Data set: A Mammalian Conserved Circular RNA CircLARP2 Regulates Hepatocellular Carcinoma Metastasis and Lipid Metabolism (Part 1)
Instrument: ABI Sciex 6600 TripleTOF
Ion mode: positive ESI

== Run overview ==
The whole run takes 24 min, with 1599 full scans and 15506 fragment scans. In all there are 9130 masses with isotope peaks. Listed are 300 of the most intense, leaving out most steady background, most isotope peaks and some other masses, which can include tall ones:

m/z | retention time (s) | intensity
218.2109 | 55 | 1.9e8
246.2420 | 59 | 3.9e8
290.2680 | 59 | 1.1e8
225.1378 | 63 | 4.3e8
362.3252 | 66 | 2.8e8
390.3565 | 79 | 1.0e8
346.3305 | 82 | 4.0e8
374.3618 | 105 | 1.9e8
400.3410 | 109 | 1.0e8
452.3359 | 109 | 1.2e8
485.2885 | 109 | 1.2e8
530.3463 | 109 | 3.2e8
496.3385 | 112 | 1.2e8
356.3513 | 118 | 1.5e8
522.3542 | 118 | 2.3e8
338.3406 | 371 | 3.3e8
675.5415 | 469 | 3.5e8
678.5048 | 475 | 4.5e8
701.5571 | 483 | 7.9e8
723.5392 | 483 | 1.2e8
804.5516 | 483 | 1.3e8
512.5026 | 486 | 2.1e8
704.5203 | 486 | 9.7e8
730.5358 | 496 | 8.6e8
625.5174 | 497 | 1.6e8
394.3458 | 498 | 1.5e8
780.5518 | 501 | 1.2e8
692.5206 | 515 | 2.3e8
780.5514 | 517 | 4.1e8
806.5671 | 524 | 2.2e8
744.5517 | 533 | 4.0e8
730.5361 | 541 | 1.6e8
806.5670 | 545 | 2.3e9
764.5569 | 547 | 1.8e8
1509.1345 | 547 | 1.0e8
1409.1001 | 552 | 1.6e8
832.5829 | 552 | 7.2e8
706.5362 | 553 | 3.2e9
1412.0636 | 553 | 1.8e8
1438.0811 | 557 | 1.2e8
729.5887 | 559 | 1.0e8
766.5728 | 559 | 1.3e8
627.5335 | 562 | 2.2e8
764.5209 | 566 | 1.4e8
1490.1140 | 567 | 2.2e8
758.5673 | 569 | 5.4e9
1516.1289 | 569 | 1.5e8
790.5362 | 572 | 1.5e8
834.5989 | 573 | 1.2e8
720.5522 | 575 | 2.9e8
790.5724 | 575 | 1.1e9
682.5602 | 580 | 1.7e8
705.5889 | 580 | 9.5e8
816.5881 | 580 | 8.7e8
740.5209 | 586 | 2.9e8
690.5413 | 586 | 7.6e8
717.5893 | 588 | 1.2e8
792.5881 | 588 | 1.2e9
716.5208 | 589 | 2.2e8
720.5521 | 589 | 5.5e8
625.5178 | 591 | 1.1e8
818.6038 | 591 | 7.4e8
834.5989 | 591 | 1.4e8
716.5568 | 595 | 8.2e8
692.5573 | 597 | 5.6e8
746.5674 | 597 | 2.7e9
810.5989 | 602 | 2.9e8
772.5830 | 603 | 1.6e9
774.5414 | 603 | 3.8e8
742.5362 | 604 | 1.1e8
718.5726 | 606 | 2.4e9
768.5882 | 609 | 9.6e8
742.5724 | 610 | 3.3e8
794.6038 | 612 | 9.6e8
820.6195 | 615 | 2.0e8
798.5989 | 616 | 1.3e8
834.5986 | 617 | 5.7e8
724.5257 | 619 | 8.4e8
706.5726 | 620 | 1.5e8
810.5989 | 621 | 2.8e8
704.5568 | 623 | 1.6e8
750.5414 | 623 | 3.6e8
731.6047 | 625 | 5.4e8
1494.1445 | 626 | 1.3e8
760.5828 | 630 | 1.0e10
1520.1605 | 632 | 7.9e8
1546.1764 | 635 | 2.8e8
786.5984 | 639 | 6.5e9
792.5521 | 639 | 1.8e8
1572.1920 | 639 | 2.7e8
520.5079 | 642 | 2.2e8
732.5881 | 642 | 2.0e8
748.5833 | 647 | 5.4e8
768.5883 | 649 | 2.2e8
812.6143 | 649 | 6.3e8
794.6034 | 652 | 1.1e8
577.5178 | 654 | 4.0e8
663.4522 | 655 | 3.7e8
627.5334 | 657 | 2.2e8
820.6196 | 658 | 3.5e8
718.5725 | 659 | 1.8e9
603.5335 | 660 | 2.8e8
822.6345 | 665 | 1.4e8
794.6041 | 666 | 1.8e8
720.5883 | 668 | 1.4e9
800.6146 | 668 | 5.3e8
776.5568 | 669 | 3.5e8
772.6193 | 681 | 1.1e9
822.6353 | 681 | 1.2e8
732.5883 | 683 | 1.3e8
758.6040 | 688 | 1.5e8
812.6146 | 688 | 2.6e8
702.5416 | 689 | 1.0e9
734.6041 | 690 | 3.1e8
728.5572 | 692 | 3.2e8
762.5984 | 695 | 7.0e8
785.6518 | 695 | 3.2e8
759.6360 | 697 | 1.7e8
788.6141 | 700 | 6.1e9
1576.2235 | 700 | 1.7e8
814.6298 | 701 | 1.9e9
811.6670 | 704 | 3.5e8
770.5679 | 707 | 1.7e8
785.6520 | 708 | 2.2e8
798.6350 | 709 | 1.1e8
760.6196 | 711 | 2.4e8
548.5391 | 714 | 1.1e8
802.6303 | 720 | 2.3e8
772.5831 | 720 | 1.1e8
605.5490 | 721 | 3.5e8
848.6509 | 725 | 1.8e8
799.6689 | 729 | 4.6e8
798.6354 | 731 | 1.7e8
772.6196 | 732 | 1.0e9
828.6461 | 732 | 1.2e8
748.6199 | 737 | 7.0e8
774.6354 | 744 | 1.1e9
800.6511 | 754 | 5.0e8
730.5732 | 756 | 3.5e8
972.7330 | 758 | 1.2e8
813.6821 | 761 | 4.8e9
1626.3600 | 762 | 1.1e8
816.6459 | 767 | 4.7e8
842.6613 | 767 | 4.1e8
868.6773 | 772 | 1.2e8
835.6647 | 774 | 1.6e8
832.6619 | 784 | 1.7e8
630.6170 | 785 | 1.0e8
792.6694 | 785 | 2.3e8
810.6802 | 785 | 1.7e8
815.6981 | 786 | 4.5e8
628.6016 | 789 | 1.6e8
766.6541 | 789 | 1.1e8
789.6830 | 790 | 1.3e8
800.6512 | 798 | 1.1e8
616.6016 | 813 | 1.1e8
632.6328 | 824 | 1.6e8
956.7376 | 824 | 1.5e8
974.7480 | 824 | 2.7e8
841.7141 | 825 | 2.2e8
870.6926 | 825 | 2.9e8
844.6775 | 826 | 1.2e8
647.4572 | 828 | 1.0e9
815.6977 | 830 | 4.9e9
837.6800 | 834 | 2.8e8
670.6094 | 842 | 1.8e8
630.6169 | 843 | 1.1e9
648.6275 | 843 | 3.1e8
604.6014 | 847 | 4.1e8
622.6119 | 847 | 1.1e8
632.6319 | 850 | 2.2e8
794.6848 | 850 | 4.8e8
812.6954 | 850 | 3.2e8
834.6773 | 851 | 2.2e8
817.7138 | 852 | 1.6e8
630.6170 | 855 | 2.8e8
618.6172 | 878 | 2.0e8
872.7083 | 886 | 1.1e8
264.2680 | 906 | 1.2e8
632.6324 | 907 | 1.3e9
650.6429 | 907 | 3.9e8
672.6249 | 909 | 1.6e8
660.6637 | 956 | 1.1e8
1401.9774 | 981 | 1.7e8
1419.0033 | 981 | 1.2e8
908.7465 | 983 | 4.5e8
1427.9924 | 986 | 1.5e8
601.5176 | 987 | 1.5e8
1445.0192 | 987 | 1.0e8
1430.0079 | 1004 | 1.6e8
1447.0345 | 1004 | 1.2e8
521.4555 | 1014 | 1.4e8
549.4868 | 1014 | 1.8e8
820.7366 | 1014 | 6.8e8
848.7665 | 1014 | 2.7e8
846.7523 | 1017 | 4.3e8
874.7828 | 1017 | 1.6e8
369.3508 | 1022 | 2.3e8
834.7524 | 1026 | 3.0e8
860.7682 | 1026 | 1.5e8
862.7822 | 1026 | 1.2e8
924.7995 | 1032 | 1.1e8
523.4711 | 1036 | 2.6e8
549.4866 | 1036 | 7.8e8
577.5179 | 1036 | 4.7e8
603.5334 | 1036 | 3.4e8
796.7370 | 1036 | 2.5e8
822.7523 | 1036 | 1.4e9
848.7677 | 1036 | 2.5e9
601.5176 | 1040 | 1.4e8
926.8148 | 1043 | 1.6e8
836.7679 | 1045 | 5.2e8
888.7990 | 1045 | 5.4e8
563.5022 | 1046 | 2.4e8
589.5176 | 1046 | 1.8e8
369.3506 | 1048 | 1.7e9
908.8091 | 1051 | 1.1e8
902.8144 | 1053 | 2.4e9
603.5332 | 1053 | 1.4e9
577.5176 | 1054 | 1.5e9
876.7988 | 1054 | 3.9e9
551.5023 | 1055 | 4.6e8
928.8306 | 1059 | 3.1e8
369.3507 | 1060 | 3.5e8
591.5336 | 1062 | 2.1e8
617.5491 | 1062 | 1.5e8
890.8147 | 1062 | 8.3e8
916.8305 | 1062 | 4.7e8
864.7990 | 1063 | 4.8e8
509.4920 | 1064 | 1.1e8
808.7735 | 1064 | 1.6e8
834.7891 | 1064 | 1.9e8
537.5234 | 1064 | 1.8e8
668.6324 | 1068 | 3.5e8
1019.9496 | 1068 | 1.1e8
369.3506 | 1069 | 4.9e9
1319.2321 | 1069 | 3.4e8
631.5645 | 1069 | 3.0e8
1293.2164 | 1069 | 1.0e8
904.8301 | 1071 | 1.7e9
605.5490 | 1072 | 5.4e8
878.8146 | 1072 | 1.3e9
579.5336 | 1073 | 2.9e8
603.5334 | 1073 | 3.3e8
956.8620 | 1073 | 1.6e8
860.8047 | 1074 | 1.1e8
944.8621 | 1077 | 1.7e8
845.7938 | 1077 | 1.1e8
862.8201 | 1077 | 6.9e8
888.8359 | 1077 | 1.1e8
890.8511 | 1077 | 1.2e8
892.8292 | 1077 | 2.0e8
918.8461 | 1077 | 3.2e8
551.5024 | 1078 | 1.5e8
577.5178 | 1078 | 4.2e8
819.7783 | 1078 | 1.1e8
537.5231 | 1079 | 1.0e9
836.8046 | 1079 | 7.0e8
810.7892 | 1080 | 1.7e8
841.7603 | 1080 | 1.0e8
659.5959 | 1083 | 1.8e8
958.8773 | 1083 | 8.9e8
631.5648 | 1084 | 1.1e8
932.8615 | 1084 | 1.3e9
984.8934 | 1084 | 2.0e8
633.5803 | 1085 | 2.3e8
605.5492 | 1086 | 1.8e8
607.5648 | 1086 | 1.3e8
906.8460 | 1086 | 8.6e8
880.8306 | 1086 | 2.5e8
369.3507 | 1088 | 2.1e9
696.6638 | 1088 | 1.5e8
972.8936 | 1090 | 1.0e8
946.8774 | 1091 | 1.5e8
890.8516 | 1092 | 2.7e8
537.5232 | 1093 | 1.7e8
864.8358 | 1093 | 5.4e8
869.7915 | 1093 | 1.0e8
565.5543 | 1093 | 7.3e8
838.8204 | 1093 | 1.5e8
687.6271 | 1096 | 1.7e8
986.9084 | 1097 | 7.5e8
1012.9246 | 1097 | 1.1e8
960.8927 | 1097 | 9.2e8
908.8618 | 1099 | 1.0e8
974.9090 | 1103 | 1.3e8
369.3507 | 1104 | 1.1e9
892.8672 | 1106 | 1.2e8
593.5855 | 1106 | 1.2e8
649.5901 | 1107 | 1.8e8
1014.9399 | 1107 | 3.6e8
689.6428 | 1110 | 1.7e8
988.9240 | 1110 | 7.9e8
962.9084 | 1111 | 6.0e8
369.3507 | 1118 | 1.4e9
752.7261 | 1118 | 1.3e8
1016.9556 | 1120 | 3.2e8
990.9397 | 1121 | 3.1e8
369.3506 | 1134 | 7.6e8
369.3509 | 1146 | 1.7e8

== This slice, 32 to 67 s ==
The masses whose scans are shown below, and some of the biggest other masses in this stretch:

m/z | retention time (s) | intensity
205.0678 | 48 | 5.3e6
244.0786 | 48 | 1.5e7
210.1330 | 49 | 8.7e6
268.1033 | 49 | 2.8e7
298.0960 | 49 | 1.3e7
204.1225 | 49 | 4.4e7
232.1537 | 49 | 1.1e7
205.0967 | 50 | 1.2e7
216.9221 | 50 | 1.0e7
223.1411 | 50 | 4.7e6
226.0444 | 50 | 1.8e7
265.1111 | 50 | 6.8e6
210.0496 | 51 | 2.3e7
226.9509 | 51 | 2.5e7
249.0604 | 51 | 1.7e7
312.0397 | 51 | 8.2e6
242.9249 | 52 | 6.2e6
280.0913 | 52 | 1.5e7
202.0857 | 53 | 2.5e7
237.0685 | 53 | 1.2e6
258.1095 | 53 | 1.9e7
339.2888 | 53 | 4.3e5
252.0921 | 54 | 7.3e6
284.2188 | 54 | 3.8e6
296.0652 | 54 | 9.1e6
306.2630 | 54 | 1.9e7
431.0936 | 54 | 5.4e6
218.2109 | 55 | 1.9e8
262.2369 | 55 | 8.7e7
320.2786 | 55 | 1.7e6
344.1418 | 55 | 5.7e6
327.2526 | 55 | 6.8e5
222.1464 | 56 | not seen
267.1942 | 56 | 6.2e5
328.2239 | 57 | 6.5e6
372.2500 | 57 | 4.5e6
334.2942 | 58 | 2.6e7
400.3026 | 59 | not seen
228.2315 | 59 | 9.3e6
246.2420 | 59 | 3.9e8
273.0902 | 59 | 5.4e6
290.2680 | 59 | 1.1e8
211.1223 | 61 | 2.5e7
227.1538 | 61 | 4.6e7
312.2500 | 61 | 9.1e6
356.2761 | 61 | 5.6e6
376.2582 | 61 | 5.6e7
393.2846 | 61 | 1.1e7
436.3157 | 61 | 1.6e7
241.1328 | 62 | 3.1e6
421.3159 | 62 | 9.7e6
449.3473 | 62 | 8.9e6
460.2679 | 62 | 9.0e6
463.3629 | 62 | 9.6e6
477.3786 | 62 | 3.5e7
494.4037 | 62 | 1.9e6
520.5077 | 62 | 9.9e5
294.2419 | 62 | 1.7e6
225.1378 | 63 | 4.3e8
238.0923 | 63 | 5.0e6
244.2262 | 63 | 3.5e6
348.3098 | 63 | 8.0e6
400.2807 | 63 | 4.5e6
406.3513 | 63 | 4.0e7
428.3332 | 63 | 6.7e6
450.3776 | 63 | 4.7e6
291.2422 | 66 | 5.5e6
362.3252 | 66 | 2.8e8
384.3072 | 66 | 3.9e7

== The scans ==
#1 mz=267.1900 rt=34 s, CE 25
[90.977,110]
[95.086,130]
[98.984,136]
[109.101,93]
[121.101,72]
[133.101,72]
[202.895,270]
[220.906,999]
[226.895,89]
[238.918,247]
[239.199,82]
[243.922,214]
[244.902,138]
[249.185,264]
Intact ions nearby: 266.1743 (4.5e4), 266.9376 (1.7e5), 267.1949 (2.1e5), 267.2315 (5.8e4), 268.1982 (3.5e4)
Low-mass fragments fit 133.101 C10H13+, 121.101 C9H13+, 109.101 C8H13+, 95.086 C7H11+.

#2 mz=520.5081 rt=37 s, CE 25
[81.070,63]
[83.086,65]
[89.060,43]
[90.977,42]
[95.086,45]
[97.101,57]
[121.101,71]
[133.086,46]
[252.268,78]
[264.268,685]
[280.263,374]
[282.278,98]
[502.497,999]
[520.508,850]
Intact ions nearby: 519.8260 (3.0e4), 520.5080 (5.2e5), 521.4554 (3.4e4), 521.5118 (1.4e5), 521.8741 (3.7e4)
Level 3: Cer 18:1;O2/16:0 | C34H67NO3 | [M+H-H2O]+. Double-bond positions are not determined.

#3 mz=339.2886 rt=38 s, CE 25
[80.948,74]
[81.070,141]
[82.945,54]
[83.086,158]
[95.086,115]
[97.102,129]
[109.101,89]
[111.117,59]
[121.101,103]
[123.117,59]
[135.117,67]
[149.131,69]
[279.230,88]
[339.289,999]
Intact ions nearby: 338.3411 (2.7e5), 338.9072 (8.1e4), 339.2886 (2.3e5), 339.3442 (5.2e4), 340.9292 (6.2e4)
Composition C21H39O3+; not identified further.

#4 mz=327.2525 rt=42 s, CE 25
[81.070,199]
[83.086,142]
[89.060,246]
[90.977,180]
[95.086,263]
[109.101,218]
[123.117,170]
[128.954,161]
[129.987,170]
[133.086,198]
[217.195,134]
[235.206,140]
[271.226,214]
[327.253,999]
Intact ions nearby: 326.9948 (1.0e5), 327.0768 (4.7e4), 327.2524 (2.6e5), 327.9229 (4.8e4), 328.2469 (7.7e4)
Composition C19H35O4+; not identified further.

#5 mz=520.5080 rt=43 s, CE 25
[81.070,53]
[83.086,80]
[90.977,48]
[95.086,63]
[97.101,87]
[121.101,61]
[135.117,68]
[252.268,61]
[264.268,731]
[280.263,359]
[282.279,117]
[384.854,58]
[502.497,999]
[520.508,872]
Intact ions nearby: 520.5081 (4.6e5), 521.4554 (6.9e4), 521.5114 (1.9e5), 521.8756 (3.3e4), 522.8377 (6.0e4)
Fragments are those of a ceramide. Mass fits Cer 18:1;O2/16:0, C34H67NO3, as [M+H-H2O]+.

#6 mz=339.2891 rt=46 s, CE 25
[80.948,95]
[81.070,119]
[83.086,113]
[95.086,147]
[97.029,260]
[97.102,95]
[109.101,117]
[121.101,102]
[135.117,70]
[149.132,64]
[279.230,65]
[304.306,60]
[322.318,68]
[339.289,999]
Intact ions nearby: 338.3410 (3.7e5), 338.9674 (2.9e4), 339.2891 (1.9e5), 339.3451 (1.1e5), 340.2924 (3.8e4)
Composition C21H39O3+; not identified further.

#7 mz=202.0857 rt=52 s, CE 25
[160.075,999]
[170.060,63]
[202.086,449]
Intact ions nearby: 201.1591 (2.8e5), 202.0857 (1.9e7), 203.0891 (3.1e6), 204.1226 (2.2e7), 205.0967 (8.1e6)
Composition C12H12NO2+; not identified further. Possibly formed in the source.

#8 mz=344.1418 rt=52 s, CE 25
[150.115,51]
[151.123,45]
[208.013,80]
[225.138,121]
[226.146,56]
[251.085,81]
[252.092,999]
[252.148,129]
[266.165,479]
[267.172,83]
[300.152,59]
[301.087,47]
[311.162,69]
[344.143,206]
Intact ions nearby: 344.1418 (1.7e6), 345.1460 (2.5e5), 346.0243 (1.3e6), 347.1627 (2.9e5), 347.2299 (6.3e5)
Level 4: C18H21N3O2S | [M+H]+.

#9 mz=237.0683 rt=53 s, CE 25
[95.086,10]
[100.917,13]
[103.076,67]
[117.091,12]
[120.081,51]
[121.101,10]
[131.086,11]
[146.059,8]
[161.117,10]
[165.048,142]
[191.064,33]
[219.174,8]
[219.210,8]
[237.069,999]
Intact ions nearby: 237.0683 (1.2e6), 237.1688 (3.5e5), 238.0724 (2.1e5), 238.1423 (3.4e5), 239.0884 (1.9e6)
Neutral losses: CH2O2 to 191.064. Low-mass fragments fit 131.086 C10H11+, 121.101 C9H13+, 120.081 C8H10N+, 95.086 C7H11+. Possible markers: 120.081 (phenylalanine immonium). Formula candidates: C11H13N2O2S+, score 0.64. The first would be C11H12N2O2S as [M+H]+.

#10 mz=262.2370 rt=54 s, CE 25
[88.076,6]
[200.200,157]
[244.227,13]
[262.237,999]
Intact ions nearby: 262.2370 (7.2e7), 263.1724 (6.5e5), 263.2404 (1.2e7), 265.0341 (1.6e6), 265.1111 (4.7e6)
C14H32NO3+; most likely C14H31NO3 as [M+H]+. No structure assigned.
Ranked candidates for C14H31NO3 [M+H]+:
- 2-[2-(2-hydroxyethoxy)ethyl-octylamino]ethanol, CCCCCCCCN(CCO)CCOCCO: 0.49
- none of these: 0.51

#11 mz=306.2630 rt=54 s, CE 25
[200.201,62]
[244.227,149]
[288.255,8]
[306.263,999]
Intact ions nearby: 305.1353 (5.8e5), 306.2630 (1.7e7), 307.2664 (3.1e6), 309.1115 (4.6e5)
C16H36NO4+; most likely C16H35NO4 as [M+H]+. No structure assigned.
Ranked candidates for C16H35NO4 [M+H]+:
- 2-[2-[2-(2-hydroxyethoxy)ethyl-octylamino]ethoxy]ethanol, CCCCCCCCN(CCOCCO)CCOCCO: 0.26
- OCCCCCCCCCCN(CCO)CCOCCO (in silico): 0.10
- none of these: 0.64

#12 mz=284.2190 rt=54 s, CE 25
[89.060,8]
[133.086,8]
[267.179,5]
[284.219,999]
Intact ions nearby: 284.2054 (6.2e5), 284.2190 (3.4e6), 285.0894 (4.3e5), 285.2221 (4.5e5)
Comes out with scan 10, and together they fit one molecule, C14H31NO3, as [M+H]+ there and [M+Na]+ here. So this ion is probably C14H31NNaO3+.

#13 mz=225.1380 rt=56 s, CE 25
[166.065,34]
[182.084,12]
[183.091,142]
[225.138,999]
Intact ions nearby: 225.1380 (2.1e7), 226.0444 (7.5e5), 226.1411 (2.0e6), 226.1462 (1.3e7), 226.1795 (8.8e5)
C15H17N2+; most likely C15H16N2 as [M+H]+. No structure assigned.

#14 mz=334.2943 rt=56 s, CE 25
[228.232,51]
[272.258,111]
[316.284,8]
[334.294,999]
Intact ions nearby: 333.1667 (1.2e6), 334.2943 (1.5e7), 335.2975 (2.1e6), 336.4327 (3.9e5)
C18H40NO4+; most likely C18H39NO4 as [M+H]+. No structure assigned.
Ranked candidates for C18H39NO4 [M+H]+:
- 2-[2-[decyl-[2-(2-hydroxyethoxy)ethyl]amino]ethoxy]ethanol, CCCCCCCCCCN(CCOCCO)CCOCCO: 0.45
- OCCCCCCCCCCCCN(CCO)CCOCCO (in silico): 0.05
- none of these: 0.50

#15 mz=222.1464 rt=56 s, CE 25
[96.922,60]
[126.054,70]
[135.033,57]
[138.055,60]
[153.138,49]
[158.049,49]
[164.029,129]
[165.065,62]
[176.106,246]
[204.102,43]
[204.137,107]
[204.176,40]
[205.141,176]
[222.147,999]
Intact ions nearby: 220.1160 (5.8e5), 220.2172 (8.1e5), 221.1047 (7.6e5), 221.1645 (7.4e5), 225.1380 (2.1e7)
Neutral losses: H2O to 204.137. Low-mass fragments fit 153.138 C9H17N2+.

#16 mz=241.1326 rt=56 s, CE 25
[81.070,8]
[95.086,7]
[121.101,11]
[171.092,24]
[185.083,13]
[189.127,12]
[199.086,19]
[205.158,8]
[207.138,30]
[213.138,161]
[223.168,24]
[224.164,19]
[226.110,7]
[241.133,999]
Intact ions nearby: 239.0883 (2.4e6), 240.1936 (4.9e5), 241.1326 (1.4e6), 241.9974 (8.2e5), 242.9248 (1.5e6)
Composition C15H17N2O+; not identified further.

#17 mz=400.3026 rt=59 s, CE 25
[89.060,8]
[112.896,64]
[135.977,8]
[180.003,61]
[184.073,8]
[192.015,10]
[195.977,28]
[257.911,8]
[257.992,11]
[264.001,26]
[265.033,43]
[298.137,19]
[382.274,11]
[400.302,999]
Tentative composition C20H43NNaO5+. This ion alone may not settle the call.

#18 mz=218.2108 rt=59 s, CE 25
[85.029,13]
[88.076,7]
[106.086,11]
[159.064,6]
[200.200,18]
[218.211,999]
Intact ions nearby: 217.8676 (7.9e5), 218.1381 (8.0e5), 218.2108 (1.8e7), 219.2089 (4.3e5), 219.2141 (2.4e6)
Composition C12H28NO2+; not identified further.

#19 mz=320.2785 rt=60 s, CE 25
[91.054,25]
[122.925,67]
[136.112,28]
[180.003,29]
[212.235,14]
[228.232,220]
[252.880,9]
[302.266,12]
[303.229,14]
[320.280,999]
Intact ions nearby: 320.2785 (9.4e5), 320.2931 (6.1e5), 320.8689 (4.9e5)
Composition C17H38NO4+; not identified further.
Ranked candidates for C17H37NO4 [M+H]+:
- 3-[2,3-dihydroxypropyl(undecyl)amino]propane-1,2-diol, CCCCCCCCCCCN(CC(O)CO)CC(O)CO: 0.11
- 5-(dodecylamino)pentane-1,2,3,4-tetrol, CCCCCCCCCCCCNCC(O)C(O)C(O)CO: 0.04
- none of these: 0.85

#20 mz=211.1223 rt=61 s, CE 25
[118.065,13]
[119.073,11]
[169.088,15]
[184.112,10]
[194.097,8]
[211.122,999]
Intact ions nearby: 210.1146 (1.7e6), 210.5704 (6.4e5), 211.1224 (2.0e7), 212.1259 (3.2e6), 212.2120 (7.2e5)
Composition C14H15N2+; not identified further.

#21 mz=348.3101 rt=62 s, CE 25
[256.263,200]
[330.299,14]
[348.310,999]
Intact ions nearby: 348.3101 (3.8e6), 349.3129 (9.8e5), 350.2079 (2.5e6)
Composition C19H42NO4+; not identified further.
Ranked candidates for C19H41NO4 [M+H]+:
- CCCCCCCCCCCCN(CCO)CCOCC(O)CO (in silico): 0.13
- none of these: 0.87

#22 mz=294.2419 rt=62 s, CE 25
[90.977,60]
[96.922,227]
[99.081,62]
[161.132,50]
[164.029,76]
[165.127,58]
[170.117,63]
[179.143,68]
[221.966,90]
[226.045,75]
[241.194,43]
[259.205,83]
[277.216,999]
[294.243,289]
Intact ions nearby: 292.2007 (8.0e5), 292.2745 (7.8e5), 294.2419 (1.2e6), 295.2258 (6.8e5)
Composition C18H32NO2+; not identified further.
Ranked candidates for C18H28O2 [M+NH4]+:
- 19 norandrosterone, CC12CCC3C4CCC(O)CC4CCC3C1CCC2=O: 0.26
- none of these: 0.74

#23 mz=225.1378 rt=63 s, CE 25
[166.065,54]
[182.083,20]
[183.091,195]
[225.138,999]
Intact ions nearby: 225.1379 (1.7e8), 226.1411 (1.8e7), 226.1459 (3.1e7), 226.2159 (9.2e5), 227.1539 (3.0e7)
C15H17N2+; most likely C15H16N2 as [M+H]+. No structure assigned.

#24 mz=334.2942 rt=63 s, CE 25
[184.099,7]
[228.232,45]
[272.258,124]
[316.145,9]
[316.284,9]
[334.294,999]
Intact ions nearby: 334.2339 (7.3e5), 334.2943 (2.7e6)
C18H40NO4+; most likely C18H39NO4 as [M+H]+. No structure assigned.
Ranked candidates for C18H39NO4 [M+H]+:
- 2-[2-[decyl-[2-(2-hydroxyethoxy)ethyl]amino]ethoxy]ethanol, CCCCCCCCCCN(CCOCCO)CCOCCO: 0.45
- OCCCCCCCCCCCCN(CCO)CCOCCO (in silico): 0.05
- none of these: 0.50

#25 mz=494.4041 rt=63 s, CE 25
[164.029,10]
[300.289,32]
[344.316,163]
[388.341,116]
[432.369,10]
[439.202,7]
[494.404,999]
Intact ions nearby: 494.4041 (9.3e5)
C26H56NO7+; most likely C26H55NO7 as [M+H]+. No structure assigned.
Ranked candidates for C26H55NO7 [M+H]+:
- CCCCCCCCCCCCN(CCOCCOCCO)CCOCCOCCOCCO (in silico): 0.22
- none of these: 0.78

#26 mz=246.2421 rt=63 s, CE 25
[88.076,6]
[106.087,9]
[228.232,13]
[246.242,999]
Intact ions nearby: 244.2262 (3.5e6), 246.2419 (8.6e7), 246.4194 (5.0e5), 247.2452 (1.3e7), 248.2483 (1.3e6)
Composition C14H32NO2+; not identified further.

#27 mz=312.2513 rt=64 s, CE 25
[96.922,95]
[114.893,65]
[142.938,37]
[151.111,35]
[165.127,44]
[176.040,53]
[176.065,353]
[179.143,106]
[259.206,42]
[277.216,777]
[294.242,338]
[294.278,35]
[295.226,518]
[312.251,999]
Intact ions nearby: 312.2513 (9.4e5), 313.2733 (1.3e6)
Neutral losses: NH3 to 295.226, H2O to 294.242, H2O + NH3 to 277.216.

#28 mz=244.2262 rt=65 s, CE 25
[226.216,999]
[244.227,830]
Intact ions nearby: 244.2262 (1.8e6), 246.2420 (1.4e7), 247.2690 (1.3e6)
Composition C14H30NO2+; not identified further.

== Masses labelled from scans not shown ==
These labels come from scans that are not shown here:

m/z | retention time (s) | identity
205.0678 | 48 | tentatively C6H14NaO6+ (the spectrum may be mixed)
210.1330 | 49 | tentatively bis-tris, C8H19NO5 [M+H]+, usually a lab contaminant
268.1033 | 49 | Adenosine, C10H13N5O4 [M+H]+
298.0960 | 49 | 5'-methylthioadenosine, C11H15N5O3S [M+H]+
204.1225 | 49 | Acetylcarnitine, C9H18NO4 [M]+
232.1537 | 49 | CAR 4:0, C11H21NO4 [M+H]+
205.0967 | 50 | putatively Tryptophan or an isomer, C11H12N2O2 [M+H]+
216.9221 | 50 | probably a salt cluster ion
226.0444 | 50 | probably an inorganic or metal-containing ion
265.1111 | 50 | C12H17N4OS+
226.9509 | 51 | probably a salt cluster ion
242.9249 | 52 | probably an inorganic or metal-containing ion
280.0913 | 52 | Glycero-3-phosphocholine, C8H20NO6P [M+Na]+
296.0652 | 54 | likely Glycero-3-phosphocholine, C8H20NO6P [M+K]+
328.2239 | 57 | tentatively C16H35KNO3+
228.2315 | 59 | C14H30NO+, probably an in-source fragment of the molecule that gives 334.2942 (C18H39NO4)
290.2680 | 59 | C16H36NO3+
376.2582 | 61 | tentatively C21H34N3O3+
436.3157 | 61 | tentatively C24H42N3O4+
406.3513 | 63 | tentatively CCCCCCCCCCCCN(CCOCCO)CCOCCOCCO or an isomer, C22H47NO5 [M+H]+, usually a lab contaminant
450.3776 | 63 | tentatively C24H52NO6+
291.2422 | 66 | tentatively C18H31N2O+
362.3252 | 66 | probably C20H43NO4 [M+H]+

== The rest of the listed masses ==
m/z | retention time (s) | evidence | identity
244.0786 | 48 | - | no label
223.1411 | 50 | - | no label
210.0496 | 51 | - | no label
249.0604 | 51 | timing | probably [M+2Na-H]+ of the molecule that gives 205.0967 (putatively Tryptophan or an isomer)
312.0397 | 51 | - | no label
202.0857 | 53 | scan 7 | C12H12NO2+
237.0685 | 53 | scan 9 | no label
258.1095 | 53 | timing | probably [M+H]+ of the molecule that gives 280.0913 (Glycero-3-phosphocholine)
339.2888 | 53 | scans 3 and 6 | C21H39O3+
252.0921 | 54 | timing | probably an in-source fragment of the molecule that gives 344.1418 (C18H21N3O2S)
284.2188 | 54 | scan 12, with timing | probably [M+Na]+ of the molecule that gives 262.2369 (C14H31NO3)
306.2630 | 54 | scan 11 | probably C16H35NO4 [M+H]+
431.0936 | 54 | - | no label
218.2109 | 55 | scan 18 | C12H28NO2+
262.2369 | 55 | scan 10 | probably C14H31NO3 [M+H]+
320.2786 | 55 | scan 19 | C17H38NO4+
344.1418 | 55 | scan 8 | probably C18H21N3O2S [M+H]+
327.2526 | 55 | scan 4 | C19H35O4+
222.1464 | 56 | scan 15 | no label
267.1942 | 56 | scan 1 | no label
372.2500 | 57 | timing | probably [M+K]+ of the molecule that gives 334.2942 (C18H39NO4)
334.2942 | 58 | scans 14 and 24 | probably C18H39NO4 [M+H]+
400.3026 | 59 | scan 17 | tentatively C20H43NNaO5+ (not in the survey scan, so doubtful)
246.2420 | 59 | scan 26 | C14H32NO2+
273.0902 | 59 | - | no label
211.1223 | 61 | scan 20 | C14H15N2+
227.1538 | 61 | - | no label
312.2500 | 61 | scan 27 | no label
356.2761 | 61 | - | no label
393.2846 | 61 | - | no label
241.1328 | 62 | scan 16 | C15H17N2O+
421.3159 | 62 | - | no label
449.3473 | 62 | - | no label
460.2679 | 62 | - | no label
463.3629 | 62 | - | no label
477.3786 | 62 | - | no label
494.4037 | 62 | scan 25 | probably C26H55NO7 [M+H]+
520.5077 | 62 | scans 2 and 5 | Cer 18:1;O2/16:0, C34H67NO3 [M+H-H2O]+
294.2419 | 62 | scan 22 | C18H32NO2+
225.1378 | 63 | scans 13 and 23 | probably C15H16N2 [M+H]+
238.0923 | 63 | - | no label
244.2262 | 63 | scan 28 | C14H30NO2+
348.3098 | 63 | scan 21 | C19H42NO4+
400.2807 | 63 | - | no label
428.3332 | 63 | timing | probably [M+Na]+ of the molecule that gives 406.3513 (tentatively CCCCCCCCCCCCN(CCOCCO)CCOCCOCCO or an isomer), usually a lab contaminant
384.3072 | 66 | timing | probably [M+Na]+ of the molecule that gives 362.3252 (C20H43NO4)

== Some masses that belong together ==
- At 50 s, 2 masses probably come from one molecule, putatively Tryptophan or an isomer (C11H12N2O2): 205.0967 [M+H]+ and 249.0604 [M+2Na-H]+.
- At 52 s, 2 masses probably come from one molecule, Glycero-3-phosphocholine (C8H20NO6P): 280.0913 [M+Na]+ and 258.1095 [M+H]+.
- At 55 s, 2 masses probably come from one molecule, C14H31NO3: 262.2369 [M+H]+ and 284.2188 [M+Na]+.
- At 55 s, 2 masses probably come from one molecule, C18H21N3O2S: 344.1418 [M+H]+ and 252.0921 fragment.
- At 58 s, 3 masses probably come from one molecule, C18H39NO4: 334.2942 [M+H]+, 372.2500 [M+K]+ and 228.2315 fragment.
- At 63 s, 2 masses probably come from one molecule, tentatively CCCCCCCCCCCCN(CCOCCO)CCOCCOCCO or an isomer (C22H47NO5), usually a lab contaminant: 406.3513 [M+H]+ and 428.3332 [M+Na]+.
- At 66 s, 2 masses probably come from one molecule, C20H43NO4: 362.3252 [M+H]+ and 384.3072 [M+Na]+.